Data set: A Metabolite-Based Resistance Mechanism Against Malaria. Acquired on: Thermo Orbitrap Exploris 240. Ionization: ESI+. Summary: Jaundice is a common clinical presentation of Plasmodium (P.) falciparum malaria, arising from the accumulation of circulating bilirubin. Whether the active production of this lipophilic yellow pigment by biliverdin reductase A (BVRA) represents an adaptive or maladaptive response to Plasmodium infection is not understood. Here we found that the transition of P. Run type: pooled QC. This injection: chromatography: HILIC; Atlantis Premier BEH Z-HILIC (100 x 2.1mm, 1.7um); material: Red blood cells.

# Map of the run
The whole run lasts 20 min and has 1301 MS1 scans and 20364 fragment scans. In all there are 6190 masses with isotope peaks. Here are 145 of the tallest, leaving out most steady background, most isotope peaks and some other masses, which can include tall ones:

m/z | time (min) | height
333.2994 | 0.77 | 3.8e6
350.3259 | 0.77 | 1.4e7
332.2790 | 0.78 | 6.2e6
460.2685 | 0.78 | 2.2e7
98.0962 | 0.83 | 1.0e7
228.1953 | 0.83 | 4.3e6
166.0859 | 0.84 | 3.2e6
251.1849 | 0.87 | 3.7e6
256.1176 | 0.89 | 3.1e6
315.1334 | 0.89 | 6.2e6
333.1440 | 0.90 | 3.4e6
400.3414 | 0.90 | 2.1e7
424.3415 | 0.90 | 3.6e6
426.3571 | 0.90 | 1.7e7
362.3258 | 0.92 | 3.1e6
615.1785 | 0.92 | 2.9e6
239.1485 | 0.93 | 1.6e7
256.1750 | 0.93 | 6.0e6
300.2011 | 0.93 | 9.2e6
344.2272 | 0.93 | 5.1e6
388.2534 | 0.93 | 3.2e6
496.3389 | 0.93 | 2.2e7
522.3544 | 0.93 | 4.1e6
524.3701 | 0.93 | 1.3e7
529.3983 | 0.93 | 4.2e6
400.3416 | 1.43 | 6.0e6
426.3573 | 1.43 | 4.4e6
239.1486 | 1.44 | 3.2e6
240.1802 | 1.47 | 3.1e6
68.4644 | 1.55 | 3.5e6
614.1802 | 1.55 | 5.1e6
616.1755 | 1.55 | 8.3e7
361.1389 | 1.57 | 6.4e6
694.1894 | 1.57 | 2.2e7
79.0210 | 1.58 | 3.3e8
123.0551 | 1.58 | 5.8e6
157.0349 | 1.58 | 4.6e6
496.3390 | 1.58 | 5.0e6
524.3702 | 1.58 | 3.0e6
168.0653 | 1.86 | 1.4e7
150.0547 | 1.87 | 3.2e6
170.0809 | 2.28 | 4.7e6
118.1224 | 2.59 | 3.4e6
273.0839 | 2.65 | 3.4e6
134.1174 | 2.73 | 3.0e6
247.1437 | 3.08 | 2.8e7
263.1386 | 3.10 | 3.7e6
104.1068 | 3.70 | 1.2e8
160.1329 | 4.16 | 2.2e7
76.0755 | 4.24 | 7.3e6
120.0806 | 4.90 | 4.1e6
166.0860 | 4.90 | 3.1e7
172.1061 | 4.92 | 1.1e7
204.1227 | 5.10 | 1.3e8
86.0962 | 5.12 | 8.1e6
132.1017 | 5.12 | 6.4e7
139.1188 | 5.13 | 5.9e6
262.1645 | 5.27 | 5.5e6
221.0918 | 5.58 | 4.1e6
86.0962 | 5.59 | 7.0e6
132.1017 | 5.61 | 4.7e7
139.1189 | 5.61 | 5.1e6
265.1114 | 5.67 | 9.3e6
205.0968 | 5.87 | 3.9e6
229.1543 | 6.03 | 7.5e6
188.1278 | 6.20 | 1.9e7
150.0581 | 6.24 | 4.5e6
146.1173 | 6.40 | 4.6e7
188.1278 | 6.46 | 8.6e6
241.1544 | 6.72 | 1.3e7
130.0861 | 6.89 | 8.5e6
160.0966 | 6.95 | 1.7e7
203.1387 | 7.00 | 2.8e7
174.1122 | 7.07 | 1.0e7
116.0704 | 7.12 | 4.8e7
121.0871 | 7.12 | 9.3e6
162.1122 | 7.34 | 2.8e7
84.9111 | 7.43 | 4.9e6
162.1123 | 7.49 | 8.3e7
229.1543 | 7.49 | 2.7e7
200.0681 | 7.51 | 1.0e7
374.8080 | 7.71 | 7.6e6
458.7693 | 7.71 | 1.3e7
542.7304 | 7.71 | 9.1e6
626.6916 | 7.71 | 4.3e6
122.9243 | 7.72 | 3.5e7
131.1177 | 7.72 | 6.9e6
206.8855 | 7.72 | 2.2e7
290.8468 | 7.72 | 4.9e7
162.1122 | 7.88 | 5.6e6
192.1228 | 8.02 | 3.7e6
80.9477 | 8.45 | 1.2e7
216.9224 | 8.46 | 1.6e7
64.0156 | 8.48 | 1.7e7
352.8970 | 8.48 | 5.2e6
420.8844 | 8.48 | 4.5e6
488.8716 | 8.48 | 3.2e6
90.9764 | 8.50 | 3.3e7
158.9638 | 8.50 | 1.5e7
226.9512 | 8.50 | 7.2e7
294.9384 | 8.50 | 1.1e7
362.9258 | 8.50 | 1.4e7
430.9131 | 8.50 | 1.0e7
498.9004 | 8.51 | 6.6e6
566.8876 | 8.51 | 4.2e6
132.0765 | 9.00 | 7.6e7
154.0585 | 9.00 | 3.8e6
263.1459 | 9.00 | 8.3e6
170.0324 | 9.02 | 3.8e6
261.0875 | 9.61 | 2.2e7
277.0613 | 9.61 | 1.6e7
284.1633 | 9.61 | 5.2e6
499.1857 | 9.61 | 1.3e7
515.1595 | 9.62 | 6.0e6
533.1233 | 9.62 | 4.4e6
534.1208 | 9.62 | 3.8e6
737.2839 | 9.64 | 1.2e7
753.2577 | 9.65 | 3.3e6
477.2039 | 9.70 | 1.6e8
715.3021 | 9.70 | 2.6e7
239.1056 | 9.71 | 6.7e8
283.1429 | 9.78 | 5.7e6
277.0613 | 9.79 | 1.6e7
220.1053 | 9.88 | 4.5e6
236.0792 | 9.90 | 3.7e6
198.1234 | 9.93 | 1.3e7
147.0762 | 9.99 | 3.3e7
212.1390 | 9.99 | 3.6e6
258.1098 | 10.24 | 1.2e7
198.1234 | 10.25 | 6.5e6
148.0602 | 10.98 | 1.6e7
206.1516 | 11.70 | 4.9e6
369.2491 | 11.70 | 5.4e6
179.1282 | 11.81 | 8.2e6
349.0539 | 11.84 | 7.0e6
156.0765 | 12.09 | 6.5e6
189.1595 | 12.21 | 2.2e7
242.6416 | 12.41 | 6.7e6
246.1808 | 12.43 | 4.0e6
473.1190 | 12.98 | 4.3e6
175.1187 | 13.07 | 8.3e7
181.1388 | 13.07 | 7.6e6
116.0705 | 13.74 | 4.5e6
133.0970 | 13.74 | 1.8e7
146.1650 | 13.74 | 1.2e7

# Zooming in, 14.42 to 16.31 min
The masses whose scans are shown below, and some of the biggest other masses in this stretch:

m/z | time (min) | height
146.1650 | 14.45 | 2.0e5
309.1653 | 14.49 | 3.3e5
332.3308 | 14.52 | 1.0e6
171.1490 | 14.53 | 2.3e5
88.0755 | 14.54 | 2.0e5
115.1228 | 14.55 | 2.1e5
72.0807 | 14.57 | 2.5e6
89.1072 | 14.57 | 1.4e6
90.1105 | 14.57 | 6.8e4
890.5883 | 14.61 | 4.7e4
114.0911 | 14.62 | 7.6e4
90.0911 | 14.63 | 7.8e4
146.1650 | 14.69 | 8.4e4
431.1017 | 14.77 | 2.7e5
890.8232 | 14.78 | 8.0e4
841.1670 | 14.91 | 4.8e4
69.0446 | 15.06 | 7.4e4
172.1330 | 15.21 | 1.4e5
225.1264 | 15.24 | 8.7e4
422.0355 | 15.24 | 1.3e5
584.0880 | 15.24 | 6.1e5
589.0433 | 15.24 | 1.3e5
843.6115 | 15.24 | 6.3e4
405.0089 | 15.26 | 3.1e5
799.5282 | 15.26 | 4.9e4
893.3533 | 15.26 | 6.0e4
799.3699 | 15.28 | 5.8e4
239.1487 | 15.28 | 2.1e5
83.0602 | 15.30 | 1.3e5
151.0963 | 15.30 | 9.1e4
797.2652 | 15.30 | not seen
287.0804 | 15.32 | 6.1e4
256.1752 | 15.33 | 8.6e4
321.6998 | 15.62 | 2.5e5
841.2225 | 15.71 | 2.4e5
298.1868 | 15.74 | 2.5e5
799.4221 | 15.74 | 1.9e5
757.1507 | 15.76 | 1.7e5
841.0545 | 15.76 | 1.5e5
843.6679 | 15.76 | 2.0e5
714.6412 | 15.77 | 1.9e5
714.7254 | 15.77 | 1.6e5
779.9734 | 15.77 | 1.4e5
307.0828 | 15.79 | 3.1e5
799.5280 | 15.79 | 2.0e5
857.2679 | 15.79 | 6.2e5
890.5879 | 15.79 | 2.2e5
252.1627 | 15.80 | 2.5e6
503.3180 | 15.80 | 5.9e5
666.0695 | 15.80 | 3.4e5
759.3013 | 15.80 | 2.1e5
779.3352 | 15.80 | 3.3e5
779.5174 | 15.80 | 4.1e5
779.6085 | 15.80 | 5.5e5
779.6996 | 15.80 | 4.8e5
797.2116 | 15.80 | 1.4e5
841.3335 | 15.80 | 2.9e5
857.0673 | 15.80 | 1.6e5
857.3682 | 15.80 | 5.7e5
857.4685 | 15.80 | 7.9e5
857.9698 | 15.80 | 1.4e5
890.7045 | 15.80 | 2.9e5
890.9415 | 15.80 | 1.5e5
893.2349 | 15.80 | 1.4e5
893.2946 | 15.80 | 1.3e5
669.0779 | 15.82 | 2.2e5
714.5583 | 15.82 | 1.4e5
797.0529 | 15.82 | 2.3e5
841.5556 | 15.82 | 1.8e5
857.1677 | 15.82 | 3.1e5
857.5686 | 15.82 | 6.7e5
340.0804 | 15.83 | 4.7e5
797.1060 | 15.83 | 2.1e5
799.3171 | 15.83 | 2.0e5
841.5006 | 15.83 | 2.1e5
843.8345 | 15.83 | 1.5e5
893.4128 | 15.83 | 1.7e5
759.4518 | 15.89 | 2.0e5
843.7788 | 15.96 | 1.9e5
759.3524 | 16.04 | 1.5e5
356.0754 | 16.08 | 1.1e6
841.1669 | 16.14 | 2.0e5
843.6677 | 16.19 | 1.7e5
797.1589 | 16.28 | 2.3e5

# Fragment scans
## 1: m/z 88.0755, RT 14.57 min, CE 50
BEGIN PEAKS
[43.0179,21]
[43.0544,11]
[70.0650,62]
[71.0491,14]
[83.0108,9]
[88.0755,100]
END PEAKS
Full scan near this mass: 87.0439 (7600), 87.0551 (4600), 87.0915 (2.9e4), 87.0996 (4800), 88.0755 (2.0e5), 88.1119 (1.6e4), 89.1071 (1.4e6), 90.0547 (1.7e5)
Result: Ion formula C4H10NO+; adduct and structure open. Estimated probability 1.00.
Peak formulas, by exact mass:
  88.0755 precursor
  71.0491 C4H7O+ (NH3 lost)
  70.0650 C4H8N+ (H2O lost)
  43.0544 C3H7+ (CH3NO lost)
  43.0179 C2H3O+ (C2H7N lost)

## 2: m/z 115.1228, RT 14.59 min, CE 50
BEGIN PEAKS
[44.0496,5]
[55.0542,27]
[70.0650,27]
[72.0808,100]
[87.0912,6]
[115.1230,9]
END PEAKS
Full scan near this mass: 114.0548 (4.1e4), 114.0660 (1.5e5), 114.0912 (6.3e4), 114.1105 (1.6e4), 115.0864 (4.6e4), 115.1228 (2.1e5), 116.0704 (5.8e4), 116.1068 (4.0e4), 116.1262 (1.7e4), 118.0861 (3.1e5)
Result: Likely formula C6H14N2 ([M+H]+, ion C6H15N2+). Estimated probability 0.74.
Peak formulas, by exact mass:
  115.1230 precursor
  87.0912 C4H11N2+ (C2H4 lost)
  72.0808 C4H10N+ (C2H5N lost)
  70.0650 C4H8N+ (C2H7N lost)
  55.0542 C4H7+ (C2H8N2 lost)
  44.0496 C2H6N+ (C4H9N lost)
Ranked candidates for C6H14N2 [M+H]+:
  2,4,5-trimethylimidazolidine, CC1NC(C)C(C)N1: 0.05
  2-methyl-1,3-diazepane, CC1NCCCCN1: 0.04
  N'-ethenylbutane-1,4-diamine, C=CNCCCCN: 0.04
  2-(aziridin-1-yl)-2-methylpropan-1-amine, CC(C)(CN)N1CC1: 0.03
  none of these: 0.84

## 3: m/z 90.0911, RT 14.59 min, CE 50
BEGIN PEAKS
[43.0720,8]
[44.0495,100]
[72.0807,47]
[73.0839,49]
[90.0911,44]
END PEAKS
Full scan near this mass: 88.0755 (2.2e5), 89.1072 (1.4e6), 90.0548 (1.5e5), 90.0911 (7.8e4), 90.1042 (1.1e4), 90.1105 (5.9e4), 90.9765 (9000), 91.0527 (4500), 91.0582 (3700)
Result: Likely formula C4H11NO ([M+H]+, ion C4H12NO+). Estimated probability 0.98. Class: Organonitrogen compounds.
Peak formulas, by exact mass:
  90.0911 precursor
  72.0807 C4H10N+ (H2O lost)
  44.0495 C2H6N+ (C2H6O lost)
Ranked candidates for C4H11NO [M+H]+:
  Dimethylethanolamine, CN(C)CCO: 0.43
  2-(ethylamino)ethanol, CCNCCO: 0.33
  3-(methylamino)propan-1-ol, CNCCCO: 0.04
  none of these: 0.20

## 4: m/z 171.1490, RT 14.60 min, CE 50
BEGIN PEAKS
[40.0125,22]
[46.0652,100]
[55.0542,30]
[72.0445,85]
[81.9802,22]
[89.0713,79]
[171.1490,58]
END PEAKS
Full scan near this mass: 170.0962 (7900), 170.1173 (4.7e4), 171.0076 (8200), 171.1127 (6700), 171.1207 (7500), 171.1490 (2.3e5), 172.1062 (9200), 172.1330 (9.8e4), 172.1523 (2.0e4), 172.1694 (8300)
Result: [M+H]+ of C9H18N2O: 3-Cyclohexyl-1,1-dimethylurea, CN(C)C(=O)NC1CCCCC1. Estimated probability 0.90. Class: Organic carbonic acids and derivatives.
Peak formulas, by exact mass:
  171.1490 precursor
  89.0713 C3H9N2O+ (C6H10 lost)
  72.0445 C3H6NO+ (C6H13N lost)
  55.0542 C4H7+
  46.0652 C2H8N+
Ranked candidates for C9H18N2O [M+H]+:
  3-Cyclohexyl-1,1-dimethylurea, CN(C)C(=O)NC1CCCCC1: 0.90
  none of these: 0.10

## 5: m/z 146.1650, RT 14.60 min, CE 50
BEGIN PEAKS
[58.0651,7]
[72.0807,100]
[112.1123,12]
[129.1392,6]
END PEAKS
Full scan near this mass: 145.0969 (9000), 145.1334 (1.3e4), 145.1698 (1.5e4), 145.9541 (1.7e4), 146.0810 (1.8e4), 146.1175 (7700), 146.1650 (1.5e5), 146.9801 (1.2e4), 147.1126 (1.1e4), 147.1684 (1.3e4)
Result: [M+H]+ of C7H19N3: spermidine, NCCCCNCCCN. Estimated probability 0.91. Class: Organonitrogen compounds.
Peak formulas, by exact mass:
  129.1392 C7H17N2+ (NH3 lost)
  72.0807 C4H10N+ (*CCCCN)
  58.0651 C3H8N+ (C4H12N2 lost)
Ranked candidates for C7H19N3 [M+H]+:
  spermidine, NCCCCNCCCN: 0.91
  none of these: 0.09

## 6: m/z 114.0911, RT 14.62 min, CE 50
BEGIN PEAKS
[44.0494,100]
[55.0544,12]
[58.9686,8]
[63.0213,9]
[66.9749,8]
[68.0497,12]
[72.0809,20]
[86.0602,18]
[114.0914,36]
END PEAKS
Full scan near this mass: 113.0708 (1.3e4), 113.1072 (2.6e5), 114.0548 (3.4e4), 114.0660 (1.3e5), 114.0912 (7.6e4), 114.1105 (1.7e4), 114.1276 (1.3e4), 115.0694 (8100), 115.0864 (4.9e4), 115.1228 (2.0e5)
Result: Ion formula C6H12NO+; adduct and structure open. Estimated probability 0.97.
Peak formulas, by exact mass:
  114.0914 precursor
  86.0602 C4H8NO+ (C2H4 lost)
  72.0809 C4H10N+ (C2H2O lost)
  68.0497 C4H6N+ (C2H6O lost)
  55.0544 C4H7+ (C2H5NO lost)
  44.0494 C2H6N+ (C4H6O lost)

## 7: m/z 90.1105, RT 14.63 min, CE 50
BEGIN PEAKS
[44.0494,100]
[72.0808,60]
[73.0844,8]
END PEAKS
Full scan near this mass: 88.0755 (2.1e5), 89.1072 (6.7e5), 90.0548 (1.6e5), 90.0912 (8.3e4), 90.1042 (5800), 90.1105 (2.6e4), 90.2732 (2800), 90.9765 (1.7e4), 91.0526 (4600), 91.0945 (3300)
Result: Likely formula C4H12N2 ([M+H]+, ion C4H13N2+). Estimated probability 0.81. Class: Organonitrogen compounds. The selected precursor is its M+1 isotope peak. The spectrum may be mixed.

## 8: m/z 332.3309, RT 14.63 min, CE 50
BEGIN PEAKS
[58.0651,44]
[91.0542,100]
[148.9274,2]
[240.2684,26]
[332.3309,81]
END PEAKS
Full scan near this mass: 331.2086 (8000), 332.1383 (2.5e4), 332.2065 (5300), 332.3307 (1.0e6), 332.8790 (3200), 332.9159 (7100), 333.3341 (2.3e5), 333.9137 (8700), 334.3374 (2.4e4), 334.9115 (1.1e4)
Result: [M]+ of C23H42N: Benzyl-dimethyl-tetradecylammonium, CCCCCCCCCCCCCC[N+](C)(C)Cc1ccccc1, or an isomer much like it. Estimated probability 0.97. Class: Benzene and substituted derivatives.
Peak formulas, by exact mass:
  332.3309 precursor
  240.2684 C16H34N+ (C7H8 lost)
  91.0542 C7H7+
  58.0651 C3H8N+

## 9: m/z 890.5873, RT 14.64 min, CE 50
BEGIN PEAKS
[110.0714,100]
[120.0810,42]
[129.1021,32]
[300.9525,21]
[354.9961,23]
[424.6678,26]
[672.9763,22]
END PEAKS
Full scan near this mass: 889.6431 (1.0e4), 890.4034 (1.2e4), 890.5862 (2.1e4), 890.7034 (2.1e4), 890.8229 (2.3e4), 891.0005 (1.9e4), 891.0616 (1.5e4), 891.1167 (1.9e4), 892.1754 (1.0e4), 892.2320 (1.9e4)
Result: Formula: undetermined. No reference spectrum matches. The spectrum may be mixed.

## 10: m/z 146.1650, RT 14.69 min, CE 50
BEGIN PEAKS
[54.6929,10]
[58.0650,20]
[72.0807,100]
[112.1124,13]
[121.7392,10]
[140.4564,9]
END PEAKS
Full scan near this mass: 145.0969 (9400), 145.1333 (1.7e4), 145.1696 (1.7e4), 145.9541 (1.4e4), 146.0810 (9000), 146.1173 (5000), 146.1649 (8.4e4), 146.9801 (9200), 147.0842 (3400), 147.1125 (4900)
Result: [M+H]+ of C7H19N3; probably spermidine, NCCCCNCCCN or a near isomer. Estimated probability 0.84. Class: Organonitrogen compounds.
Peak formulas, by exact mass:
  72.0807 C4H10N+ (C3H10N2 lost)
  58.0650 C3H8N+ (C4H12N2 lost)
Ranked candidates for C7H19N3 [M+H]+:
  spermidine, NCCCCNCCCN: 0.45
  none of these: 0.55

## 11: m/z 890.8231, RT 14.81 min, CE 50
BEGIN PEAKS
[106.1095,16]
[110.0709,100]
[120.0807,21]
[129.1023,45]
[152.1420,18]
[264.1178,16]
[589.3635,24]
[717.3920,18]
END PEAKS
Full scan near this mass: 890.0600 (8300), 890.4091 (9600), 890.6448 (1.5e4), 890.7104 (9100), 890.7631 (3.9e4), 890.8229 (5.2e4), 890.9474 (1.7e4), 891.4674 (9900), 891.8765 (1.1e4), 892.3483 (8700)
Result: Formula: undetermined. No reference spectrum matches. The spectrum may be mixed.

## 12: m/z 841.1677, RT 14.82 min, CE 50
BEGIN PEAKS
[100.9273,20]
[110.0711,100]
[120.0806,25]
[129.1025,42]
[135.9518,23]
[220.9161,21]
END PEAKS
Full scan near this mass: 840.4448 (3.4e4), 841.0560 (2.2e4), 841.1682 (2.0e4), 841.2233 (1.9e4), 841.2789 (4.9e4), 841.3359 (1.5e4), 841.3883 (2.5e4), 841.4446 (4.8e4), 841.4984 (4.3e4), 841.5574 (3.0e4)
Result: Formula: undetermined. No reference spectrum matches. The spectrum may be mixed.

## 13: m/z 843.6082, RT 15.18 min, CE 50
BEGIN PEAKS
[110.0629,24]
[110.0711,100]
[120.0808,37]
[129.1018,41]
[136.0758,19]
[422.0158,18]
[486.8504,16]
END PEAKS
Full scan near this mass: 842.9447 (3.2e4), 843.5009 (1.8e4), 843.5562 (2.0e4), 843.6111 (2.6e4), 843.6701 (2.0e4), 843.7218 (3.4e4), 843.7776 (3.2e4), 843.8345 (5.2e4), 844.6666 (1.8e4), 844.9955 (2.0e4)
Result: Formula: undetermined. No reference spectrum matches. The spectrum may be mixed.

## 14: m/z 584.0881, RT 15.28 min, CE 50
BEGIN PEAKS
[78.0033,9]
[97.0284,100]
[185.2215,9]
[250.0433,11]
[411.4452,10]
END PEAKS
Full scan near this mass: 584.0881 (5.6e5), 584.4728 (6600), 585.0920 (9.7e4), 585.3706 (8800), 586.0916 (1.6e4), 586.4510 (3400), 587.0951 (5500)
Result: Likely formula C15H24N2O17P2 ([M+NH4]+, ion C15H28N3O17P2+). Estimated probability 0.72. Class: Pyrimidine nucleotides.
Peak formulas, by exact mass:
  250.0433 C3H13N3O8P+
  97.0284 C5H5O2+
Ranked candidates for C15H24N2O17P2 [M+NH4]+:
  O=c1ccn(C2OC(COP(=O)(O)OP(=O)(O)OC3OC(C(O)CO)C(O)C3O)C(O)C2O)c(=O)[nH]1: 0.12
  Uridine diphosphate glucose, O=c1nc(O)ccn1C1OC(COP(=O)(O)OP(=O)(O)OC2OC(CO)C(O)C(O)C2O)C(O)C1O: 0.05
  O=c1ccn(C2OC(COP(=O)(O)OP(=O)(O)OCC3(O)OC(CO)C(O)C3O)C(O)C2O)c(=O)[nH]1: 0.04
  O=c1ccn(C2OC(COP(=O)(OC3OC(CO)C(O)C(O)C3O)OP(=O)(O)O)C(O)C2O)c(=O)[nH]1: 0.03
  none of these: 0.76

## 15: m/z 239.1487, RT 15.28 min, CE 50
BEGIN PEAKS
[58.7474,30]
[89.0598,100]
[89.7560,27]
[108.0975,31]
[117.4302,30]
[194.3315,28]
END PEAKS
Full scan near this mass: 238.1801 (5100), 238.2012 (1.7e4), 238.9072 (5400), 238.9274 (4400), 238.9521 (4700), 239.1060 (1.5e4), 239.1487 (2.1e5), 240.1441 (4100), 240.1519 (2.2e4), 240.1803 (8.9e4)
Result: Ion formula C10H23O6+; adduct and structure open. This scan alone may not settle the call. Much of the strong signal is not assigned to this ion.

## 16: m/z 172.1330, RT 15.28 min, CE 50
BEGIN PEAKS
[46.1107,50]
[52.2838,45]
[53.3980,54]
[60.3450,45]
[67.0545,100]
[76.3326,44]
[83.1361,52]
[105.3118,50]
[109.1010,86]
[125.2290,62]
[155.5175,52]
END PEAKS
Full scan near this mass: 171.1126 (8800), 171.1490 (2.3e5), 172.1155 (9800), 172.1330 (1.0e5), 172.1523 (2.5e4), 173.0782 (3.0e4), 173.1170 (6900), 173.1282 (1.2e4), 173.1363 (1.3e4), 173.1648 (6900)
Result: Ion formula C9H18NO2+; adduct and structure open. Much of the strong signal is not assigned to this ion.

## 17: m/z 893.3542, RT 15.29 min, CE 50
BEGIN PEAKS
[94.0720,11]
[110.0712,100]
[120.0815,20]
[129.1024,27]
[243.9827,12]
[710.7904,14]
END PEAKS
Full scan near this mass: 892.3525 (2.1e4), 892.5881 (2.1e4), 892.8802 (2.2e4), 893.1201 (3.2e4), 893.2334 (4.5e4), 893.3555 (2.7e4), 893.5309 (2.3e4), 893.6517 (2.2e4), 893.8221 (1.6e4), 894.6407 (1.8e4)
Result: Formula: undetermined. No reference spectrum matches. The spectrum may be mixed.

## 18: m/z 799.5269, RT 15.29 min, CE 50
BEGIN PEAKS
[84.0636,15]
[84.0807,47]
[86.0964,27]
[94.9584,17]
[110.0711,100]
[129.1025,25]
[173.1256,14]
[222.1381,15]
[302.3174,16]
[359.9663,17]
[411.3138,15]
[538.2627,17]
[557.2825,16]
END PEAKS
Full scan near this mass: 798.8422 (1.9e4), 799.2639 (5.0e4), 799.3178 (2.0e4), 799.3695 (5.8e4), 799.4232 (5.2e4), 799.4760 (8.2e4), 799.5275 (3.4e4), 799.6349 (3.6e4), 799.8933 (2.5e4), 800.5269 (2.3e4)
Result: Formula: undetermined. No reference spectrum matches. The spectrum may be mixed.

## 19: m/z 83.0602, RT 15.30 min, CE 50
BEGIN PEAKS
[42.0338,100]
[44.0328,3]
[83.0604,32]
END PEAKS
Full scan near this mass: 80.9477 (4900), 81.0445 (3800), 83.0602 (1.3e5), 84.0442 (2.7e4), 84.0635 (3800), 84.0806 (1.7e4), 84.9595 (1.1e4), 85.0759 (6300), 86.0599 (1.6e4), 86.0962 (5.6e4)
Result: Ion formula C4H7N2+; adduct and structure open. This scan alone may not settle the call. Estimated probability 0.98.
Peak formulas, by exact mass:
  83.0604 precursor
  42.0338 C2H4N+ (C2H3N lost)

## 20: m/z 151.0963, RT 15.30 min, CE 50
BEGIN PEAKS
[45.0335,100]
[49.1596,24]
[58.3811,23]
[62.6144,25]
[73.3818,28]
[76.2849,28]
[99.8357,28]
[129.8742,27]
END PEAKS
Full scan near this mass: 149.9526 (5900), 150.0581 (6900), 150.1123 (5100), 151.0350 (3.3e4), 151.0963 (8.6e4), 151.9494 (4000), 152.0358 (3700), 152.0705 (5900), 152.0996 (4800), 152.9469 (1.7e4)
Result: Ion formula C6H15O4+; adduct and structure open. This scan alone may not settle the call. Much of the strong signal is not assigned to this ion.

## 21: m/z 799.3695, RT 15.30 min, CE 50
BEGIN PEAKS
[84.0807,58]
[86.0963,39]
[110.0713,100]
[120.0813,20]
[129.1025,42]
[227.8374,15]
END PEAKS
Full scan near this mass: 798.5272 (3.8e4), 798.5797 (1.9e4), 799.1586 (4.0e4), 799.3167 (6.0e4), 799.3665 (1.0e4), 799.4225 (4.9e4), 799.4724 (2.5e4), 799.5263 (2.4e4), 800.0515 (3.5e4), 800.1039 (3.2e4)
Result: Formula: undetermined. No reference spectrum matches. The spectrum may be mixed.

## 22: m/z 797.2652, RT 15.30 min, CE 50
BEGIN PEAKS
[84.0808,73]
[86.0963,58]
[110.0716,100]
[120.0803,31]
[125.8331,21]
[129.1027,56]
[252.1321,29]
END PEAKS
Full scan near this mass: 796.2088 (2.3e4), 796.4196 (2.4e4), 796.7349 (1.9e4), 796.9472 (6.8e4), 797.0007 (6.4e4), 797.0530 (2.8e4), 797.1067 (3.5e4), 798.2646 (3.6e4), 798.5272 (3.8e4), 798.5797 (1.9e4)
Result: Formula: undetermined. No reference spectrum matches.

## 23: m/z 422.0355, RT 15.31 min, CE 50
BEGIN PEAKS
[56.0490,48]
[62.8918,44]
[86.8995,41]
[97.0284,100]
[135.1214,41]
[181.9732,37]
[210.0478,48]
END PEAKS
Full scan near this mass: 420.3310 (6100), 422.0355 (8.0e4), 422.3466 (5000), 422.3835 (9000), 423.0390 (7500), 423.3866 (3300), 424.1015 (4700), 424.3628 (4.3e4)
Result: [M+NH4]+ of C9H14N2O12P2; best candidate, uncertain: Uridine 5'-diphosphate, O=c1ccn(C2OC(COP(=O)(O)OP(=O)(O)O)C(O)C2O)c(=O)[nH]1. Estimated probability 0.53.
Peak formulas, by exact mass:
  97.0284 C5H5O2+
  56.0490 C3H6N+
Ranked candidates for C9H14N2O12P2 [M+NH4]+:
  Uridine 5'-diphosphate, O=c1ccn(C2OC(COP(=O)(O)OP(=O)(O)O)C(O)C2O)c(=O)[nH]1: 0.53
  none of these: 0.47

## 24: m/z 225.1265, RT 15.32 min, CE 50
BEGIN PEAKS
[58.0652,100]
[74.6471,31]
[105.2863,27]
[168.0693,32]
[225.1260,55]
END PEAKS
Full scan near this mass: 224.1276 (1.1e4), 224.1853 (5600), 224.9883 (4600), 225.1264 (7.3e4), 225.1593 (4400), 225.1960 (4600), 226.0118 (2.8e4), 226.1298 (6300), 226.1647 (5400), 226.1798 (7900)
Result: Ion formula C8H21N2O3S+; adduct and structure open. Estimated probability 0.99.
Peak formulas, by exact mass:
  225.1260 precursor
  168.0693 C5H14NO3S+ (C3H7N lost)
  58.0652 C3H8N+

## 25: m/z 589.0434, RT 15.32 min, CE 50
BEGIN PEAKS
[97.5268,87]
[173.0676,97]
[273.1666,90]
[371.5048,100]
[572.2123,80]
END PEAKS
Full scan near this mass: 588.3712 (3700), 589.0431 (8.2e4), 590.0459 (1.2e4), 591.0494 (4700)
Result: Elutes with scan 14, and the two masses fit one molecule, C15H24N2O17P2, as [M+NH4]+ there and [M+Na]+ here. That would make the ion C15H24N2NaO17P2+.

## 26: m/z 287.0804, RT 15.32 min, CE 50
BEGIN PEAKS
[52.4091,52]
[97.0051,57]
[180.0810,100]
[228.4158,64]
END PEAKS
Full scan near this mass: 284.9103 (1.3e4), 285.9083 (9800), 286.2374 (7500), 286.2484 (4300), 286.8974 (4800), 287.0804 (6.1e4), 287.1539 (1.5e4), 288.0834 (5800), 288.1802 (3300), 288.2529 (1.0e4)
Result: Ion formula probably C9H21O6P2+. This scan alone may not settle the call.

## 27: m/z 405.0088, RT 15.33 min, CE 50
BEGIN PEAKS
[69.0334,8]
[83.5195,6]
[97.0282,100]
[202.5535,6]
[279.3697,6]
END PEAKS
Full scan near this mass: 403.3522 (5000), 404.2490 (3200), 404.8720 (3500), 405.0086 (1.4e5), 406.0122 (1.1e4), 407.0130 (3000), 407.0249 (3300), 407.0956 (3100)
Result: Appears at about the same time as scan 23, and together they fit one molecule, C9H14N2O12P2, as [M+NH4]+ there and [M+H]+ here. [M+H]+ of C9H14N2O12P2: Uridine 5'-diphosphate, O=c1ccn(C2OC(COP(=O)(O)OP(=O)(O)O)C(O)C2O)c(=O)[nH]1, or an isomer much like it. Estimated probability 0.96. Class: Pyrimidine nucleotides.
Peak formulas, by exact mass:
  97.0282 C5H5O2+
  69.0334 C4H5O+

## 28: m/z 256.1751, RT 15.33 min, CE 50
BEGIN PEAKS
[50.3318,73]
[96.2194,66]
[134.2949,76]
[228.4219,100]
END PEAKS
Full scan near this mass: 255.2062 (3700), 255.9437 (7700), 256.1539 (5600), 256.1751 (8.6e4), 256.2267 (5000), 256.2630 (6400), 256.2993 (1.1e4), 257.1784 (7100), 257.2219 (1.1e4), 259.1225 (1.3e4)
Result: Ion formula C10H26NO6+; adduct and structure open. This ion alone may not settle the call. Much of the strong signal is not assigned to this ion.

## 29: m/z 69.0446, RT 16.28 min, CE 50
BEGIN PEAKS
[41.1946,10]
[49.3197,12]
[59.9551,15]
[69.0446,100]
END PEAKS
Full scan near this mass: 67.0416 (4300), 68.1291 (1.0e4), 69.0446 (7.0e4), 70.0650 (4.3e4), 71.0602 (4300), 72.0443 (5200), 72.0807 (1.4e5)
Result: Ion formula C3H5N2+; adduct and structure open. Possibly formed in the source.

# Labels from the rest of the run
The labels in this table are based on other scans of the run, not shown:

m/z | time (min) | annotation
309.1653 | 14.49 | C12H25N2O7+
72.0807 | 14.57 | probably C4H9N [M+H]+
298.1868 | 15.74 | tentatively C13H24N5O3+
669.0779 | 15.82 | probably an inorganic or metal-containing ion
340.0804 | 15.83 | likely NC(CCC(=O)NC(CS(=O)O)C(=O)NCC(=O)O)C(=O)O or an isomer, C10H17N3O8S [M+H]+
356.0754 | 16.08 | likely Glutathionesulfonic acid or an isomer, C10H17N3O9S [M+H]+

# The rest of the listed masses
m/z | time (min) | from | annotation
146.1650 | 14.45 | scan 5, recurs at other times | spermidine, C7H19N3 [M+H]+ (perhaps background, or a peak's tail)
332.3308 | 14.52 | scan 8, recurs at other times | Benzyl-dimethyl-tetradecylammonium or an isomer, C23H42N [M]+, usually a lab contaminant (perhaps background, or a peak's tail)
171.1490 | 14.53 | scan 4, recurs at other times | 3-Cyclohexyl-1,1-dimethylurea, C9H18N2O [M+H]+ (perhaps background, or a peak's tail)
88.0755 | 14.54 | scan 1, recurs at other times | C4H10NO+ (perhaps background, or a peak's tail)
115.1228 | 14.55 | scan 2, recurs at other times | probably C6H14N2 [M+H]+ (perhaps background, or a peak's tail)
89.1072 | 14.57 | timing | probably [M+NH4]+ of the molecule that gives 72.0807 (C4H9N)
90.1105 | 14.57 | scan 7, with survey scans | probably an isotope peak of 89.1072
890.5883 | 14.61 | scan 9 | unlabelled
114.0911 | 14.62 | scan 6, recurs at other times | C6H12NO+ (perhaps background, or a peak's tail)
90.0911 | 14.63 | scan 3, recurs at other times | probably C4H11NO [M+H]+ (perhaps background, or a peak's tail)
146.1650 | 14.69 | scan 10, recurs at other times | likely spermidine or an isomer, C7H19N3 [M+H]+ (perhaps background, or a peak's tail)
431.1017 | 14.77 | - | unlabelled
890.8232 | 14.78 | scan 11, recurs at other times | unlabelled (perhaps background, or a peak's tail)
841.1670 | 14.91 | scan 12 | unlabelled
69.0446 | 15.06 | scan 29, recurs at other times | probably C3H5N2+ (perhaps background, or a peak's tail)
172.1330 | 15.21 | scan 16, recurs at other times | probably C9H18NO2+ (the spectrum may be mixed) (perhaps background, or a peak's tail)
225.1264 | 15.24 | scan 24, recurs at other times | C8H21N2O3S+ (perhaps background, or a peak's tail)
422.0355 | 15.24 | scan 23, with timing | probably [M+NH4]+ of the molecule that gives 405.0089 (Uridine 5'-diphosphate or an isomer)
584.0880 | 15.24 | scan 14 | probably C15H24N2O17P2 [M+NH4]+
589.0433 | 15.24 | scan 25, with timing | probably [M+Na]+ of the molecule that gives 584.0880 (C15H24N2O17P2)
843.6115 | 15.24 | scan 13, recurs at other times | unlabelled (perhaps background, or a peak's tail)
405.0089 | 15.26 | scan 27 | Uridine 5'-diphosphate or an isomer, C9H14N2O12P2 [M+H]+
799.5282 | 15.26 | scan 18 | unlabelled
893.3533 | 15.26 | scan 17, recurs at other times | unlabelled (perhaps background, or a peak's tail)
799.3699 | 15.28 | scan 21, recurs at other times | unlabelled (perhaps background, or a peak's tail)
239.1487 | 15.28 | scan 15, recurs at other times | probably C10H23O6+ (the spectrum may be mixed) (perhaps background, or a peak's tail)
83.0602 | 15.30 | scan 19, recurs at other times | probably C4H7N2+ (perhaps background, or a peak's tail)
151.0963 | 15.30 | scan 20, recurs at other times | probably C6H15O4+ (the spectrum may be mixed) (perhaps background, or a peak's tail)
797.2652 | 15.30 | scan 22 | unlabelled
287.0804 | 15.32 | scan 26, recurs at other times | tentatively C9H21O6P2+ (perhaps background, or a peak's tail)
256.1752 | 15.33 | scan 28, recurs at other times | probably C10H26NO6+ (the spectrum may be mixed) (perhaps background, or a peak's tail)
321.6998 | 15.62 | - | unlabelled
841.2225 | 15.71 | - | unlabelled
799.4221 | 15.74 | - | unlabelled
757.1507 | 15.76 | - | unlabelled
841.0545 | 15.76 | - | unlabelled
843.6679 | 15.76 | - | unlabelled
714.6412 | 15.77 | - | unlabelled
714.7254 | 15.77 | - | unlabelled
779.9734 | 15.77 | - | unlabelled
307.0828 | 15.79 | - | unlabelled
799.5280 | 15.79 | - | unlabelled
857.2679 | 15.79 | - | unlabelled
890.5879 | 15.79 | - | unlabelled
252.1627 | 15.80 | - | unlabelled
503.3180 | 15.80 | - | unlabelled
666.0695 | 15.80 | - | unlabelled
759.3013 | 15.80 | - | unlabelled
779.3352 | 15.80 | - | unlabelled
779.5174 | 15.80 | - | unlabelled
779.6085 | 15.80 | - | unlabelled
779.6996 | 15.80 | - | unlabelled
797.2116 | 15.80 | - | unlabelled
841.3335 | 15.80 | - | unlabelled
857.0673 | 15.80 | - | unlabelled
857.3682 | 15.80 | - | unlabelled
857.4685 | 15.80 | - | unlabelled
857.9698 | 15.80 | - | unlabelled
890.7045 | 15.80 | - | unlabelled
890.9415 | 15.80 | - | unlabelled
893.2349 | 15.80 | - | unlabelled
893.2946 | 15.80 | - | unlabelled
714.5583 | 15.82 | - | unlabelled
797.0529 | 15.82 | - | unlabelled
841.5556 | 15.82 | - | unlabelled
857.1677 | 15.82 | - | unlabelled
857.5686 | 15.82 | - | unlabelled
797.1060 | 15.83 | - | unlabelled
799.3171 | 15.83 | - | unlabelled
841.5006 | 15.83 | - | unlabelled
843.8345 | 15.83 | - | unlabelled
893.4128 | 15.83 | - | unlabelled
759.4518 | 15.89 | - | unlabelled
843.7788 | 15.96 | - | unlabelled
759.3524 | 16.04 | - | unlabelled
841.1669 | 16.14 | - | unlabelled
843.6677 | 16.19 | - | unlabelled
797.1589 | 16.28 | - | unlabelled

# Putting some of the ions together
- At 14.57 min, 2 masses probably come from one molecule, C4H9N: 72.0807 [M+H]+ and 89.1072 [M+NH4]+.
- At 15.24 min, 2 masses probably come from one molecule, C15H24N2O17P2: 584.0880 [M+NH4]+ and 589.0433 [M+Na]+.
- At 15.26 min, 2 masses probably come from one molecule, Uridine 5'-diphosphate or an isomer (C9H14N2O12P2): 405.0089 [M+H]+ and 422.0355 [M+NH4]+.